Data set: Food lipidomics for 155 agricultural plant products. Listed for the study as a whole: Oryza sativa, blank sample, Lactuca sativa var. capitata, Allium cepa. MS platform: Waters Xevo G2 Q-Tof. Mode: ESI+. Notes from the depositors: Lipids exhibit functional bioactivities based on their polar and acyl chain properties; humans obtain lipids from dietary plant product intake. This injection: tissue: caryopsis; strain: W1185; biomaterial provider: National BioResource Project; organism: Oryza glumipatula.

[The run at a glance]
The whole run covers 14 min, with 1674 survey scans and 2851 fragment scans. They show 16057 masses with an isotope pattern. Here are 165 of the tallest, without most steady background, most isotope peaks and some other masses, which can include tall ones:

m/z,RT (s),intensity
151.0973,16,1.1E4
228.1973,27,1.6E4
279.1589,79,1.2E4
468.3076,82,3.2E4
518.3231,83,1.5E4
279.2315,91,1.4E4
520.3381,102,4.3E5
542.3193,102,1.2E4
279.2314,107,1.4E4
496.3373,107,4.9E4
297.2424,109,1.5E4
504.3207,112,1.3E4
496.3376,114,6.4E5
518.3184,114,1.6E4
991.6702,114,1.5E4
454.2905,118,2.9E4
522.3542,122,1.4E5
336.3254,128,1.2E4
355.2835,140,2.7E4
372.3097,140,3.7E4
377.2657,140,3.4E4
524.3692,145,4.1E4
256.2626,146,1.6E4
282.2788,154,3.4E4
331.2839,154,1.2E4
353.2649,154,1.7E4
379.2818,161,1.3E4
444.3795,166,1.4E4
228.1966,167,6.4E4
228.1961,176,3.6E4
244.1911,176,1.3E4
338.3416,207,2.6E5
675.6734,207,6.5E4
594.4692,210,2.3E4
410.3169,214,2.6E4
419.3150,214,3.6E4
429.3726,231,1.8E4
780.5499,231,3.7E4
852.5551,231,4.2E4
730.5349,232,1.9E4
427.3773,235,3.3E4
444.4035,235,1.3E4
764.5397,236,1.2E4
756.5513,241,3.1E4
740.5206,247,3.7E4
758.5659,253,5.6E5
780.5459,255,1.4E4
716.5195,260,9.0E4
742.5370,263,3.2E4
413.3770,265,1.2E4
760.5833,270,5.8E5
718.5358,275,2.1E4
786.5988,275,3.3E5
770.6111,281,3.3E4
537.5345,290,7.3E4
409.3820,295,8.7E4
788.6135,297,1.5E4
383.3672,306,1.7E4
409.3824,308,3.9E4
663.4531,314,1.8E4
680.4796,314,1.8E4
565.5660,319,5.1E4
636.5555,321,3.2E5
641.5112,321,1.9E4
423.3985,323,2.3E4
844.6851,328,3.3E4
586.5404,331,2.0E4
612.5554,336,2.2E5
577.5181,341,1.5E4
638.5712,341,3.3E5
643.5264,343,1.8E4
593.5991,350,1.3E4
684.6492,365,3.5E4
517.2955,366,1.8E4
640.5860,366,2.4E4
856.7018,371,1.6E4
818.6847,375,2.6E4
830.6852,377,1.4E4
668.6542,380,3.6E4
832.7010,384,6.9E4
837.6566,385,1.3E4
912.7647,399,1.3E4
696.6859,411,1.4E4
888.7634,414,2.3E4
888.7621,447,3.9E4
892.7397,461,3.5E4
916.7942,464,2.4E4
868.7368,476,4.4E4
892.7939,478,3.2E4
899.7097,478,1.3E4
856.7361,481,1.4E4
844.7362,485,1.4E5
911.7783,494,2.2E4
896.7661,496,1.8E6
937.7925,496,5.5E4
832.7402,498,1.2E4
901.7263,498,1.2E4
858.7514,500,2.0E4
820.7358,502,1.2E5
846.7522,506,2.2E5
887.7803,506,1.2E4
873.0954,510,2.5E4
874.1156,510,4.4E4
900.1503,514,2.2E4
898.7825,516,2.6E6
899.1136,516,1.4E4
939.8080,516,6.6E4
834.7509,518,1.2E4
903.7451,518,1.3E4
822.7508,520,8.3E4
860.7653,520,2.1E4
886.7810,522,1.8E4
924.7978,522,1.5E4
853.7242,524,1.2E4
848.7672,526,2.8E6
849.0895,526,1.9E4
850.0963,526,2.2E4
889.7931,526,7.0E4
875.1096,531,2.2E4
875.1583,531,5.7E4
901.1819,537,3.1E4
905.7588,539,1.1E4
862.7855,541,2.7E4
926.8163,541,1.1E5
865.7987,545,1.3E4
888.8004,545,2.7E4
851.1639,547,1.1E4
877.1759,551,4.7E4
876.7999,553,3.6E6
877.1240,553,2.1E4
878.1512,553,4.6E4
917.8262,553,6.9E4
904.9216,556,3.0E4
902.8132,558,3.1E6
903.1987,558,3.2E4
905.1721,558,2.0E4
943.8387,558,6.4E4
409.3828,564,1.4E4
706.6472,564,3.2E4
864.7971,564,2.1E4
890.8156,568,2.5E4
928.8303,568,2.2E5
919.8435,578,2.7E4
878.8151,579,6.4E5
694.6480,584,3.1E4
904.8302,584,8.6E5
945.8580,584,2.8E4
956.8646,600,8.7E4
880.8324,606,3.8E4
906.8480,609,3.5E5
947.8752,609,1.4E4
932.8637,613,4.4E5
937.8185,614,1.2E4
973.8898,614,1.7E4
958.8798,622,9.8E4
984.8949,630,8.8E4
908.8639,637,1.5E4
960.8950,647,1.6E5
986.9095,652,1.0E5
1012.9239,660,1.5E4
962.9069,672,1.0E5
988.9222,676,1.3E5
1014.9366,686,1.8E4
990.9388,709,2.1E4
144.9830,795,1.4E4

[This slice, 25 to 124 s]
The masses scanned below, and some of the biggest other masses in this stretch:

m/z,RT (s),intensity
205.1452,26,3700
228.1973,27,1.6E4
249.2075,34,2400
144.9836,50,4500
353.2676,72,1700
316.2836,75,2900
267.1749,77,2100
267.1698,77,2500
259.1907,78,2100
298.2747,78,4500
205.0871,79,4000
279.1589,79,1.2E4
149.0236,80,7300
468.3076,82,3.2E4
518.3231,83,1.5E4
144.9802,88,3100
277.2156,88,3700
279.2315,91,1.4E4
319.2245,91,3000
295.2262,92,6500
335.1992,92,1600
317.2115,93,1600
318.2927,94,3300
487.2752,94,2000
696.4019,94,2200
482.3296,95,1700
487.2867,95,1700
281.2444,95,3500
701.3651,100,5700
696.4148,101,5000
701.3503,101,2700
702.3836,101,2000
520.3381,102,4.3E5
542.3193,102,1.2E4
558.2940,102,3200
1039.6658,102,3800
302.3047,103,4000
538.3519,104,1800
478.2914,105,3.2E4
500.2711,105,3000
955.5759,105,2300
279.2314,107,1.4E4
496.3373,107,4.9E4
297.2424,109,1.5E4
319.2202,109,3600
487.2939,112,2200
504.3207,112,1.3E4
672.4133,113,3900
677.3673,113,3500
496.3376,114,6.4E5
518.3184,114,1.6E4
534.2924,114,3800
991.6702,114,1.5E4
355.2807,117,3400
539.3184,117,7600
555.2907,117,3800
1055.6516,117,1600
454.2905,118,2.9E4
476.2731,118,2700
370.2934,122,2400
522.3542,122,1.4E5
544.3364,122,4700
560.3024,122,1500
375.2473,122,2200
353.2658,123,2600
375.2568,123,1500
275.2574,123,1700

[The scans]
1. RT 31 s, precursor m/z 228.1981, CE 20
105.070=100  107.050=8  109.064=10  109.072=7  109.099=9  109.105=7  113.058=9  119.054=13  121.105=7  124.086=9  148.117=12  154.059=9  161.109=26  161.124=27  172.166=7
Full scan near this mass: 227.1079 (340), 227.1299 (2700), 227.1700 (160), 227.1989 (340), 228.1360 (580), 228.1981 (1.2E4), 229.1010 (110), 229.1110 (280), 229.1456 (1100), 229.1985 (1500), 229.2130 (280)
No confident match or formula.

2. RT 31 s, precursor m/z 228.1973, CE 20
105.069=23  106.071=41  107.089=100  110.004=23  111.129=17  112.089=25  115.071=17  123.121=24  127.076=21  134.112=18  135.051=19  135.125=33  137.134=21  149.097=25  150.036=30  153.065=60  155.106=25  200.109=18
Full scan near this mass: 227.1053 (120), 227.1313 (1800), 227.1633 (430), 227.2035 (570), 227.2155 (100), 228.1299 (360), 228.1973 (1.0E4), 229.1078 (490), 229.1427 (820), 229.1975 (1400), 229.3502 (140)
Composition C13H26NO2+; not identified further. This scan alone may not settle the call. Some main peaks are unassigned, so the spectrum may be mixed.

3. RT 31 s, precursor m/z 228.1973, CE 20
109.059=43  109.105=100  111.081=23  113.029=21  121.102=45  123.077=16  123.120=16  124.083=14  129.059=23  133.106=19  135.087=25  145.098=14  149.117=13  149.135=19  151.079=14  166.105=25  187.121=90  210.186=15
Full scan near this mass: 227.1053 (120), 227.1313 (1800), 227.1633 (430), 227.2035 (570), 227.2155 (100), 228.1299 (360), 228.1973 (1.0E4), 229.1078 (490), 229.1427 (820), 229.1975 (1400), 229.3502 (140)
Composition C13H26NO2+; not identified further. This scan alone may not settle the call. Some main peaks are unassigned, so the spectrum may be mixed.

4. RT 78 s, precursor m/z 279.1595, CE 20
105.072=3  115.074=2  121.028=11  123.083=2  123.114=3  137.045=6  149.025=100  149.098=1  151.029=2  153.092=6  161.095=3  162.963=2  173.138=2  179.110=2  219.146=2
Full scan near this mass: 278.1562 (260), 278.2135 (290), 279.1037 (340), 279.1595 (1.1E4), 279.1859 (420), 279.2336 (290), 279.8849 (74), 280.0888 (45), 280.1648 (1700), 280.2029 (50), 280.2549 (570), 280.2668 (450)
Likely formula C16H22O4 ([M+H]+, ion C16H23O4+). Some main peaks are unassigned, so the spectrum may be mixed.

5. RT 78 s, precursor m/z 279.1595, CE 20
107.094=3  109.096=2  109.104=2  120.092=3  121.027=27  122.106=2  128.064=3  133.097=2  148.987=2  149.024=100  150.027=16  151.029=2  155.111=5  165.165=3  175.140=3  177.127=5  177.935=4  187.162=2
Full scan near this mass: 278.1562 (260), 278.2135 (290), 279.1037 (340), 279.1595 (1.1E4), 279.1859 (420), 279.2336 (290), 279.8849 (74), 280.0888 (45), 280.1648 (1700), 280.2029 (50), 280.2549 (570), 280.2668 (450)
Likely formula C16H22O4 ([M+H]+, ion C16H23O4+). Estimated probability 0.74. Class: Benzene and substituted derivatives. This scan alone may not settle the call.
Ranked candidates for C16H22O4 [M+H]+: Dibutyl phthalate, CCCCOC(=O)c1ccccc1C(=O)OCCCC (30%); Diisobutyl phthalate, CC(C)COC(=O)c1ccccc1C(=O)OCC(C)C (5%); not listed (65%)
Assigned peaks: 121.027 C7H5O2+ loss of C9H18O2; 149.024 C8H5O3+ loss of C8H18O; 177.127 C12H17O+ loss of C4H6O3

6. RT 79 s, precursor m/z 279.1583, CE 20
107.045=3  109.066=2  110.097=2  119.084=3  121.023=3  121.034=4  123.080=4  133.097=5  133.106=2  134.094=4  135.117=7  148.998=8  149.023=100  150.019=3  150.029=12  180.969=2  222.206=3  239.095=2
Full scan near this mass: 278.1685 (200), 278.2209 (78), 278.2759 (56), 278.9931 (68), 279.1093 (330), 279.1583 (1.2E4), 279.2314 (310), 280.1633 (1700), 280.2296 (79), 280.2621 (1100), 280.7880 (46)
Likely formula C16H22O4 ([M+H]+, ion C16H23O4+). Estimated probability 0.87. Class: Benzene and substituted derivatives.
Ranked candidates for C16H22O4 [M+H]+: Dibutyl phthalate, CCCCOC(=O)c1ccccc1C(=O)OCCCC (10%); Diisobutyl phthalate, CC(C)COC(=O)c1ccccc1C(=O)OCC(C)C (5%); not listed (85%)
Assigned peaks: 123.080 C8H11O+ loss of C8H12O3; 135.117 C10H15+ loss of C6H8O4; 149.023 C8H5O3+ loss of C8H18O

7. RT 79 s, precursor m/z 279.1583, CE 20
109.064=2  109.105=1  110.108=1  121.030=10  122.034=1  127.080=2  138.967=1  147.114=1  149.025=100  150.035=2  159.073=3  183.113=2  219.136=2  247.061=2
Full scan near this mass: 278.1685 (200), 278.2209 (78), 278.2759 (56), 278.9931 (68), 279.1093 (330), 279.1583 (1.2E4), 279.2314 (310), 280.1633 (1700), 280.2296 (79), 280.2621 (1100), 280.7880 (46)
Composition C16H23O4+; not identified further. This scan alone may not settle the call. Some main peaks are unassigned, so the spectrum may be mixed.

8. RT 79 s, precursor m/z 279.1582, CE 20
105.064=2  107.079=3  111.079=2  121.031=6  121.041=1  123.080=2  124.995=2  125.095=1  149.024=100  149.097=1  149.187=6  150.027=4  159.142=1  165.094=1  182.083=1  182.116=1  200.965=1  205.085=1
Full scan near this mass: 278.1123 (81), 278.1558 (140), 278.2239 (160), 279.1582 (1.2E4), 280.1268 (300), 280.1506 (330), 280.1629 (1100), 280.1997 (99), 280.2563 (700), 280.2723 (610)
Likely formula C16H22O4 ([M+H]+, ion C16H23O4+). Estimated probability 0.93. Class: Benzene and substituted derivatives. This scan alone may not settle the call.
Ranked candidates for C16H22O4 [M+H]+: Dibutyl phthalate, CCCCOC(=O)c1ccccc1C(=O)OCCCC (28%); Diisobutyl phthalate, CC(C)COC(=O)c1ccccc1C(=O)OCC(C)C (11%); MEHP, CCCCC(CC)COC(=O)c1ccccc1C(=O)O (3%); not listed (58%)
Assigned peaks: 149.024 C8H5O3+ loss of C8H18O

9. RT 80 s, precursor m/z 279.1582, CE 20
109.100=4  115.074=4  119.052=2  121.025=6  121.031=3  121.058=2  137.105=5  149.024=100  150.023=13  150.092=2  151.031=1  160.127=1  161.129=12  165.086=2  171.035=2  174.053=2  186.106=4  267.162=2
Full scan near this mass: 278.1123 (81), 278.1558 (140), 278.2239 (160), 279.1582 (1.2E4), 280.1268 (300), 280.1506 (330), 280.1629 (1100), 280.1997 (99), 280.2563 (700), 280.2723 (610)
Likely formula C16H22O4 ([M+H]+, ion C16H23O4+). Estimated probability 0.81. Class: Benzene and substituted derivatives.
Ranked candidates for C16H22O4 [M+H]+: Dibutyl phthalate, CCCCOC(=O)c1ccccc1C(=O)OCCCC (34%); Diisobutyl phthalate, CC(C)COC(=O)c1ccccc1C(=O)OCC(C)C (7%); not listed (59%)
Assigned peaks: 109.100 C8H13+ loss of C8H10O4; 149.024 C8H5O3+ loss of C8H18O

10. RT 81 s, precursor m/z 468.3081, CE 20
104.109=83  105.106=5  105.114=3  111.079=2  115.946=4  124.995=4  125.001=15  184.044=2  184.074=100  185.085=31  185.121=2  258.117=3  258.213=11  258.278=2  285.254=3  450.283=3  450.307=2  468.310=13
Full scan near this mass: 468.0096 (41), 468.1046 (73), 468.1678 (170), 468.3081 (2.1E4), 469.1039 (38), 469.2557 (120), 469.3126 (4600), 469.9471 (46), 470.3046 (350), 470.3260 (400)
Composition C22H47NO7P+; not identified further. Estimated probability 0.92. Class: Glycerophospholipids. This scan alone may not settle the call.
Assigned peaks: 184.074 C5H15NO4P+; 468.310 precursor

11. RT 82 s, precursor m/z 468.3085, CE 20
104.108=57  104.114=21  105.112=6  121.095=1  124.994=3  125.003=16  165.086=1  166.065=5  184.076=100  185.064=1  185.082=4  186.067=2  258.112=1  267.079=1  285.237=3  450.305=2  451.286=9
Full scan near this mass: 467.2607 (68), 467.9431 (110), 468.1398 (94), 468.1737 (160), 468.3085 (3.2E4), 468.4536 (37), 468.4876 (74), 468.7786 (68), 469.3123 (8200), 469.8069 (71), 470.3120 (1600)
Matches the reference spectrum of LPC 14:0: C22H47NO7P, ion [M]+. The spectrum gives chain length, not branching or attachment site.
Assigned peaks: 104.108 C5H14NO+; 184.076 C12H10NO+

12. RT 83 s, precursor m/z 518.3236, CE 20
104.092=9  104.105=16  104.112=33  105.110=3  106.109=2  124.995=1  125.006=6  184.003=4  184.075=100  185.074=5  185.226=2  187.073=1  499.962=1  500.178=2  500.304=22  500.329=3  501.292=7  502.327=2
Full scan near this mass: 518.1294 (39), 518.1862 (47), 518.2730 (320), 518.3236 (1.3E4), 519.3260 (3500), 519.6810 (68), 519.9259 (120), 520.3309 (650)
Best ion formula, uncertain: C26H49NO7P+. Estimated probability 0.70. Class: Glycerophospholipids.

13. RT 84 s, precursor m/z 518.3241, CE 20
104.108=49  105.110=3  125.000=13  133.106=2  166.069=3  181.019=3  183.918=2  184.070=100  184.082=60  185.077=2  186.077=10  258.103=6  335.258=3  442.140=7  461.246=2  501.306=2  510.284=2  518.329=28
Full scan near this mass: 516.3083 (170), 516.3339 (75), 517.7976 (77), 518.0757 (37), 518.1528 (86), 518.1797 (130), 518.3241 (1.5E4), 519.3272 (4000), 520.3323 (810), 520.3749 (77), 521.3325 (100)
Composition C26H49NO7P+; not identified further.

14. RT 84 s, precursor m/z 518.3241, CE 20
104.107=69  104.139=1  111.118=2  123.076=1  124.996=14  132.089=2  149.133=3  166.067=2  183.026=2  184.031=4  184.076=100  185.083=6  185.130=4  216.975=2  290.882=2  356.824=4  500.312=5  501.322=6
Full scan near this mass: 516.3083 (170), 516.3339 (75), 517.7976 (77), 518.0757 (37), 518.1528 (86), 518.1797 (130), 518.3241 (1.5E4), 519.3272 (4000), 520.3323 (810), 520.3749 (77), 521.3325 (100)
Likely formula C26H48NO7P ([M+H]+, ion C26H49NO7P+). Estimated probability 0.87. Class: Glycerophospholipids.
Assigned peaks: 104.107 C5H14NO+; 184.076 C12H10NO+; 500.312 C26H47NO6P+ loss of H2O

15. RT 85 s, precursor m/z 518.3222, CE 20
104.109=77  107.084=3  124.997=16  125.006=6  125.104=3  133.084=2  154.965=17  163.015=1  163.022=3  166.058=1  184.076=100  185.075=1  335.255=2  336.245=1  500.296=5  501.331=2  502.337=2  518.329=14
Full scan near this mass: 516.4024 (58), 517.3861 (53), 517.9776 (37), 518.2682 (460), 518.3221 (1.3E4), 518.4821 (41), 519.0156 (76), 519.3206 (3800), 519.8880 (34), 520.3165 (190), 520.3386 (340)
LPC 18:3, C26H48NO7P, [M+H]+ (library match). Belongs to lysophosphatidylcholine.
Assigned peaks: 163.015 C5H8O4P+; 184.076 C12H10NO+; 518.329 precursor

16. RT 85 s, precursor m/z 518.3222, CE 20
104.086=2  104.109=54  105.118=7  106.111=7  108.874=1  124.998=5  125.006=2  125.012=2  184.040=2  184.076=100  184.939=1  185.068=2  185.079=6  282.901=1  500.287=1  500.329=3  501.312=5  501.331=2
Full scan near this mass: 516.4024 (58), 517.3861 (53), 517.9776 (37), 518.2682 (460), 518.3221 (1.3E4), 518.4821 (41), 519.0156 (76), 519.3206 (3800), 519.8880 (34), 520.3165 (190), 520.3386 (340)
Tentatively the lipid LPC 18:3 (C26H48NO7P, [M+H]+). This scan alone may not settle the call. Estimated probability 0.66.
Assigned peaks: 184.076 C12H10NO+

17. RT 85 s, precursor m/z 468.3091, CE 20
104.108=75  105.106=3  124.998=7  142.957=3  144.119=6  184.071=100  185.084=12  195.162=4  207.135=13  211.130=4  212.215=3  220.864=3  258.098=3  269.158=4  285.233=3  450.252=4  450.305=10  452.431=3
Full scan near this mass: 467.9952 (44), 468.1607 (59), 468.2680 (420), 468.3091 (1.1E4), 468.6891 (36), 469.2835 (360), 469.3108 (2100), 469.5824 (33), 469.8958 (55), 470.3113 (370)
Composition C22H47NO7P+; not identified further. This scan alone may not settle the call.

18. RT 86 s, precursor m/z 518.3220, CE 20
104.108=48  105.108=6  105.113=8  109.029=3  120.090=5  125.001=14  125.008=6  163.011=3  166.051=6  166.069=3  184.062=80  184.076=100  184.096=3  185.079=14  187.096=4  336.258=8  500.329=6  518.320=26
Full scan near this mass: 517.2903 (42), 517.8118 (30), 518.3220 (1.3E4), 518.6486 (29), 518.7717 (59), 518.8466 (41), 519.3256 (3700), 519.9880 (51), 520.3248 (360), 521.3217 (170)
Tentatively the lipid LPC 18:3 (C26H48NO7P, [M+H]+). Estimated probability 0.68.
Assigned peaks: 104.108 C5H14NO+; 166.051 C8H8NO3+; 184.076 C12H10NO+; 518.320 precursor

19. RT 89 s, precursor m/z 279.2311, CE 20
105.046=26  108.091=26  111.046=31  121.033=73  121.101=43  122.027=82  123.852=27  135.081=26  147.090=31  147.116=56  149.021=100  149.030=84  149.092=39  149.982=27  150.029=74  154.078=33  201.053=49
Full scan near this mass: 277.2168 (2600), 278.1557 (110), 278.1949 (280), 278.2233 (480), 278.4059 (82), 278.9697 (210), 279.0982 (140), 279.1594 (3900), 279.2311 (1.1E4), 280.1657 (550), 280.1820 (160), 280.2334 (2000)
Best ion formula, uncertain: C18H31O2+. This scan alone may not settle the call. Some main peaks are unassigned, so the spectrum may be mixed.

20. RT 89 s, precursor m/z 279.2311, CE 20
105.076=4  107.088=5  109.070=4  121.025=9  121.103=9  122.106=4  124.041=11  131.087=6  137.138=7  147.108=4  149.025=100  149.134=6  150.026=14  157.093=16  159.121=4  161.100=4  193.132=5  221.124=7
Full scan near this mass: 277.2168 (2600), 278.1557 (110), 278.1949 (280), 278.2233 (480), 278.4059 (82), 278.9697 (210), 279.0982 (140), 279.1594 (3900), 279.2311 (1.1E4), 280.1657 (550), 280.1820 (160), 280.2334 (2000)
Best ion formula, uncertain: C18H31O2+. This scan alone may not settle the call. Some main peaks are unassigned, so the spectrum may be mixed.

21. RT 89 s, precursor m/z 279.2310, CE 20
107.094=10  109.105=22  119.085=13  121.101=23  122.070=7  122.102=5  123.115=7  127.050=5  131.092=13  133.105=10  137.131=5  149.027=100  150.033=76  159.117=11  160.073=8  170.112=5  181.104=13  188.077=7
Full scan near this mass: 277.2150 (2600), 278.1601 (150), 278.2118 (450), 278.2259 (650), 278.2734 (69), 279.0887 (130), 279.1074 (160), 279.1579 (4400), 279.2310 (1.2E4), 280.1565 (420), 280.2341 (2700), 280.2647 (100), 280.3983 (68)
Best ion formula, uncertain: C18H31O2+. This scan alone may not settle the call. Some main peaks are unassigned, so the spectrum may be mixed.

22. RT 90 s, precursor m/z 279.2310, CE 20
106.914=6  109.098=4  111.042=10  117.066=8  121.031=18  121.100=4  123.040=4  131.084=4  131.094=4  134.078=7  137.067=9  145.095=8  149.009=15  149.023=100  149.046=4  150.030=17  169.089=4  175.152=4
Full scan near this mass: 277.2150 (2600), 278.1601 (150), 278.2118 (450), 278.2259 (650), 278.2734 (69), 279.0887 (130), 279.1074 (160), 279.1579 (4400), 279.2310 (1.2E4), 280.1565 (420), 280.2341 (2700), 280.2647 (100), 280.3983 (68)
Best ion formula, uncertain: C18H31O2+. This scan alone may not settle the call. Some main peaks are unassigned, so the spectrum may be mixed.

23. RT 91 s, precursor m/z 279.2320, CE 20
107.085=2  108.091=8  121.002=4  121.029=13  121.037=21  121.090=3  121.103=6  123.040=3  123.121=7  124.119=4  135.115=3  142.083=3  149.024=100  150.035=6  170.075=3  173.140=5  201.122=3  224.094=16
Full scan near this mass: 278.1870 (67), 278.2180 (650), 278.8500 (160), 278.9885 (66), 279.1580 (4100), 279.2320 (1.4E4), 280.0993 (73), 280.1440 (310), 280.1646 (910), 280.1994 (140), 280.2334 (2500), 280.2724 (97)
Best ion formula, uncertain: C18H31O2+. This scan alone may not settle the call. Some main peaks are unassigned, so the spectrum may be mixed.

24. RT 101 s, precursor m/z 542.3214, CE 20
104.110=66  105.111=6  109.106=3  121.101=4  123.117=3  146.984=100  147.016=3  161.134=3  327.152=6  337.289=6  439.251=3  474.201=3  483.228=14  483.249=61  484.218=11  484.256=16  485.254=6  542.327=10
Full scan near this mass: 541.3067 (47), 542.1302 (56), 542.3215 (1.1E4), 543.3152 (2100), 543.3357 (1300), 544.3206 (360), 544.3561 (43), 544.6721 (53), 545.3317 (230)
Best ion formula, uncertain: C26H50NNaO7P+. Estimated probability 0.70.
Assigned peaks: 146.984 C4H4O4P+; 483.249 C23H41NaO7P+ loss of C3H9N; 542.327 precursor

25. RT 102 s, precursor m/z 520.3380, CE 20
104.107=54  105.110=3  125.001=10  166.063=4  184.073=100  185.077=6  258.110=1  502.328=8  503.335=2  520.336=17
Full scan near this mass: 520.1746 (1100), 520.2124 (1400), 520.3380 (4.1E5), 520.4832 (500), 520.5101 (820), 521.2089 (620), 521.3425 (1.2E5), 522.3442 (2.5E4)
Elutes with scan 24, and the two masses fit one molecule, C26H50NO7P, as [M+Na]+ there and [M+H]+ here. [M+H]+ of LPC 18:2, C26H50NO7P (rule-based lipid annotation). Double-bond position and branching are not determined.
Assigned peaks: 104.107 C5H14NO+; 125.001 C2H6O4P+; 184.073 C5H15NO4P+; 502.328 C26H49NO6P+ loss of H2O; 520.336 precursor

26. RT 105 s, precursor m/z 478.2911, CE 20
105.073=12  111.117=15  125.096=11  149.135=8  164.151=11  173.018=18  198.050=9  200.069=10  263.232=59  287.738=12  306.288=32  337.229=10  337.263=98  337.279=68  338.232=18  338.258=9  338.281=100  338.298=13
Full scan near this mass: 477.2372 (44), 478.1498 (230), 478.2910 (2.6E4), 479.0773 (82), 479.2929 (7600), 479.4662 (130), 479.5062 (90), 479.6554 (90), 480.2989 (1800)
Tentatively the lipid LPE 18:2 (C23H44NO7P, [M+H]+). This scan alone may not settle the call. Estimated probability 0.54.
Assigned peaks: 111.117 C8H15+; 125.096 C8H13O+; 338.232 C19H32NO4+; 338.281 C17H41NO3P+ loss of C6H4O4

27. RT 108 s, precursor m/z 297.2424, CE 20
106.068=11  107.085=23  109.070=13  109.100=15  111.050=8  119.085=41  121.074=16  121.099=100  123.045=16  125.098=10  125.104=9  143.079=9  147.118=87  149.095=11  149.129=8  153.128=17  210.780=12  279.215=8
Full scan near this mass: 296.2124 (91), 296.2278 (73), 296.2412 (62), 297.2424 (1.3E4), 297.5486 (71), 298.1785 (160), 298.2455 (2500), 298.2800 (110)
Best ion formula, uncertain: C18H33O3+. Estimated probability 0.76.
Assigned peaks: 107.085 C8H11+ loss of C10H22O3; 109.100 C8H13+ loss of C10H20O3; 119.085 C9H11+; 123.045 C7H7O2+; 147.118 C11H15+; 149.095 C10H13O+; 153.128 C10H17O+ loss of C8H16O2

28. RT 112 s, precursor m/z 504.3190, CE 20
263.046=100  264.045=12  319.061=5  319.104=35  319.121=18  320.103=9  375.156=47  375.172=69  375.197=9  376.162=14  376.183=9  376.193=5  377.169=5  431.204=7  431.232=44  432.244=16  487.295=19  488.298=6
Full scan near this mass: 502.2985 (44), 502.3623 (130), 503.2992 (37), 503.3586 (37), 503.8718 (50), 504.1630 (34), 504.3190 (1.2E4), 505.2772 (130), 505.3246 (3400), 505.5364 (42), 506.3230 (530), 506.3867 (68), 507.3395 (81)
Best ion formula, uncertain: C29H47NO4P+. Estimated probability 0.55.
Ranked candidates for C29H43O4P [M+NH4]+: CC(C)(C)c1cc2c(c(C(C)(C)C)c1)OP(=O)(O)Oc1c(cc(C(C)(C)C)cc1C(C)(C)C)C2 (45%); not listed (55%)
Assigned peaks: 263.046 C13H12O4P+; 320.103 C16H19NO4P+ loss of C13H28; 375.172 C21H28O4P+ loss of C8H19N; 431.232 C25H36O4P+ loss of C4H11N; 487.295 C29H44O4P+ loss of NH3

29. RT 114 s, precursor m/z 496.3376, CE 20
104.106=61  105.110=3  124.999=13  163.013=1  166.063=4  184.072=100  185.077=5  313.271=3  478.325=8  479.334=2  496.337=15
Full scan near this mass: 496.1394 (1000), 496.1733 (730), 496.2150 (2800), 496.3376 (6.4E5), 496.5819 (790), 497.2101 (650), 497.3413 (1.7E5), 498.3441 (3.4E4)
Level 3: LPC 16:0 | C24H50NO7P | [M+H]+. The spectrum gives chain length, not branching or attachment site.
Assigned peaks: 104.106 C5H14NO+; 124.999 C2H6O4P+; 166.063 C5H13NO3P+; 184.072 C5H15NO4P+; 478.325 C24H49NO6P+ loss of H2O; 496.337 precursor

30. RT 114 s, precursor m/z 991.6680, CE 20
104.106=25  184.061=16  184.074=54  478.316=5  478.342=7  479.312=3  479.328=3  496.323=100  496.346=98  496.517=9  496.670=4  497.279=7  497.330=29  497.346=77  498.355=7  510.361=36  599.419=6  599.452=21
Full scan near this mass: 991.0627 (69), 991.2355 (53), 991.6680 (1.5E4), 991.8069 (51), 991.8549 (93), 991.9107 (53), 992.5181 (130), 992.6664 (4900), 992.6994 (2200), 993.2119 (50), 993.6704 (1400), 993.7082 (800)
Comes out with scan 29, and together they fit one molecule, C24H50NO7P, as [M+H]+ there and [2M+H]+ here. That would make the ion C48H101N2O14P2+.
Assigned peaks: 104.106 C5H14NO+; 184.061 C8H10NO4+; 184.074 C5H15NO4P+; 478.316 C27H44NO6+; 599.419 C30H65O7P2+

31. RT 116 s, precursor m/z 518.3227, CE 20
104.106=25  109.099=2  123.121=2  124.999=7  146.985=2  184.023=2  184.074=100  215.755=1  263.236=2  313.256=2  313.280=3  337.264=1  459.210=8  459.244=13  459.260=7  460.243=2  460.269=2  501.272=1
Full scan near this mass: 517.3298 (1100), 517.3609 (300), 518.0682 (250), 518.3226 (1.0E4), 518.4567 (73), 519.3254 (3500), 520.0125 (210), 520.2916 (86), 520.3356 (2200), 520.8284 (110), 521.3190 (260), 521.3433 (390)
Appears at about the same time as scan 29, and together they fit one molecule, C24H50NO7P, as [M+H]+ there and [M+Na]+ here. The ion is then C24H50NNaO7P+.
Assigned peaks: 104.106 C5H14NO+

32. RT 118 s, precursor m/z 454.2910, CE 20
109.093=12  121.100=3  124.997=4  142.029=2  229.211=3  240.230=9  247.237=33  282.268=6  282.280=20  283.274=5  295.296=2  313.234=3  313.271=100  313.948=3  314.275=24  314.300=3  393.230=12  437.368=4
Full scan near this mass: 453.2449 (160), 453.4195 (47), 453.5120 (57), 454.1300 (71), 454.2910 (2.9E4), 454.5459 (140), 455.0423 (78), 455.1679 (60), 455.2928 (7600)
[M+H]+ of LPE 16:0, C21H44NO7P (rule-based lipid annotation). The spectrum gives chain length, not branching or attachment site.
Assigned peaks: 282.280 C18H36NO+ loss of C3H9O6P

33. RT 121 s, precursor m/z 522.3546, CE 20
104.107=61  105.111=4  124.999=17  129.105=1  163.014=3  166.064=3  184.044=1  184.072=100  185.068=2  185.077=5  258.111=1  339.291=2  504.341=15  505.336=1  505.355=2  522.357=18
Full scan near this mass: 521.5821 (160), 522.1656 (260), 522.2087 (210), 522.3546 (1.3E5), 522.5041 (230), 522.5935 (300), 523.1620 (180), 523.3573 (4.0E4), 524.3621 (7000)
LPC 18:1, C26H52NO7P, [M+H]+; lysophosphatidylcholine by its class-specific fragments.
Assigned peaks: 104.107 C5H14NO+; 124.999 C2H6O4P+; 184.072 C5H15NO4P+; 504.341 C26H51NO6P+ loss of H2O; 522.357 precursor

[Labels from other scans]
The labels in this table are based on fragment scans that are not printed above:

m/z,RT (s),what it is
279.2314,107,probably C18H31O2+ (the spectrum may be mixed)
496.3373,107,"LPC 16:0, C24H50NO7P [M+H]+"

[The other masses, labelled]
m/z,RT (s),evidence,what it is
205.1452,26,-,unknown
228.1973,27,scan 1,unknown
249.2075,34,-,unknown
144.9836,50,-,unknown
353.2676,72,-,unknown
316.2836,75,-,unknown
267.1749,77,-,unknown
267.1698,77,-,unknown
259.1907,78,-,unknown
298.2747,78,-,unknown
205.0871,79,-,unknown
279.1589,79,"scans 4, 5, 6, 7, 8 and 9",probably C16H22O4 [M+H]+ (the spectrum may be mixed)
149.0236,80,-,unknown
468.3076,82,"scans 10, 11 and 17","putatively LPC 14:0, C22H47NO7P [M]+"
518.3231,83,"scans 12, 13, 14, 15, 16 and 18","putatively LPC 18:3, C26H48NO7P [M+H]+"
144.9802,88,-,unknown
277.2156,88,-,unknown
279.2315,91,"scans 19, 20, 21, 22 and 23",tentatively C18H31O2+ (the spectrum may be mixed)
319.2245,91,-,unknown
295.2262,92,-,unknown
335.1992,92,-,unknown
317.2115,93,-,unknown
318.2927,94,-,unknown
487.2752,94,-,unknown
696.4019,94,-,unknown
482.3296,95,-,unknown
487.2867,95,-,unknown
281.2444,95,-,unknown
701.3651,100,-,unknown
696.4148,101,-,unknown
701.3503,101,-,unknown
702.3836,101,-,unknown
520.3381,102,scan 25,"LPC 18:2, C26H50NO7P [M+H]+"
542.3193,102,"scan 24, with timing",probably [M+Na]+ of the molecule that gives 520.3381 (LPC 18:2)
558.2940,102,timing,probably [M+K]+ of the molecule that gives 520.3381 (LPC 18:2)
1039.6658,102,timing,probably [2M+H]+ of the molecule that gives 520.3381 (LPC 18:2)
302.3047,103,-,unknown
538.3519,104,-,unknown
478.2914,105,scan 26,"tentatively LPE 18:2, C23H44NO7P [M+H]+"
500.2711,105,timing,probably [M+Na]+ of the molecule that gives 478.2914 (tentatively LPE 18:2)
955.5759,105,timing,probably [2M+H]+ of the molecule that gives 478.2914 (tentatively LPE 18:2)
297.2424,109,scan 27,tentatively C18H33O3+
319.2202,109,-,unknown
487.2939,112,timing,probably an in-source fragment of the molecule that gives 504.3207 (tentatively C29H47NO4P+)
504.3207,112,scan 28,tentatively C29H47NO4P+
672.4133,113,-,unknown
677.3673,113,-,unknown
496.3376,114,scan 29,"LPC 16:0, C24H50NO7P [M+H]+"
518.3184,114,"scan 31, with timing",probably [M+Na]+ of the molecule that gives 496.3376 (LPC 16:0)
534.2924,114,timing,probably [M+K]+ of the molecule that gives 496.3376 (LPC 16:0)
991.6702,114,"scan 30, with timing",probably [2M+H]+ of the molecule that gives 496.3376 (LPC 16:0)
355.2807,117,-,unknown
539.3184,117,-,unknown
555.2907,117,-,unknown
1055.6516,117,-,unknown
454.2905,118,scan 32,"LPE 16:0, C21H44NO7P [M+H]+"
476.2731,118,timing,probably [M+Na]+ of the molecule that gives 454.2905 (LPE 16:0)
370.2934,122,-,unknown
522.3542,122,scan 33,"LPC 18:1, C26H52NO7P [M+H]+"
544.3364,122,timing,probably [M+Na]+ of the molecule that gives 522.3542 (LPC 18:1)
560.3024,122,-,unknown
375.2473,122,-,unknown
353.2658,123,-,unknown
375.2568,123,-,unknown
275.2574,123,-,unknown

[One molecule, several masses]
- At 102 s, 4 masses probably come from one molecule, LPC 18:2 (C26H50NO7P): 520.3381 [M+H]+, 542.3193 [M+Na]+, 558.2940 [M+K]+ and 1039.6658 [2M+H]+.
- At 105 s, 3 masses probably come from one molecule, tentatively LPE 18:2 (C23H44NO7P): 478.2914 [M+H]+, 500.2711 [M+Na]+ and 955.5759 [2M+H]+.
- At 114 s, 4 masses probably come from one molecule, LPC 16:0 (C24H50NO7P): 496.3376 [M+H]+, 518.3184 [M+Na]+, 534.2924 [M+K]+ and 991.6702 [2M+H]+.
- At 118 s, 2 masses probably come from one molecule, LPE 16:0 (C21H44NO7P): 454.2905 [M+H]+ and 476.2731 [M+Na]+.
- At 122 s, 2 masses probably come from one molecule, LPC 18:1 (C26H52NO7P): 522.3542 [M+H]+ and 544.3364 [M+Na]+.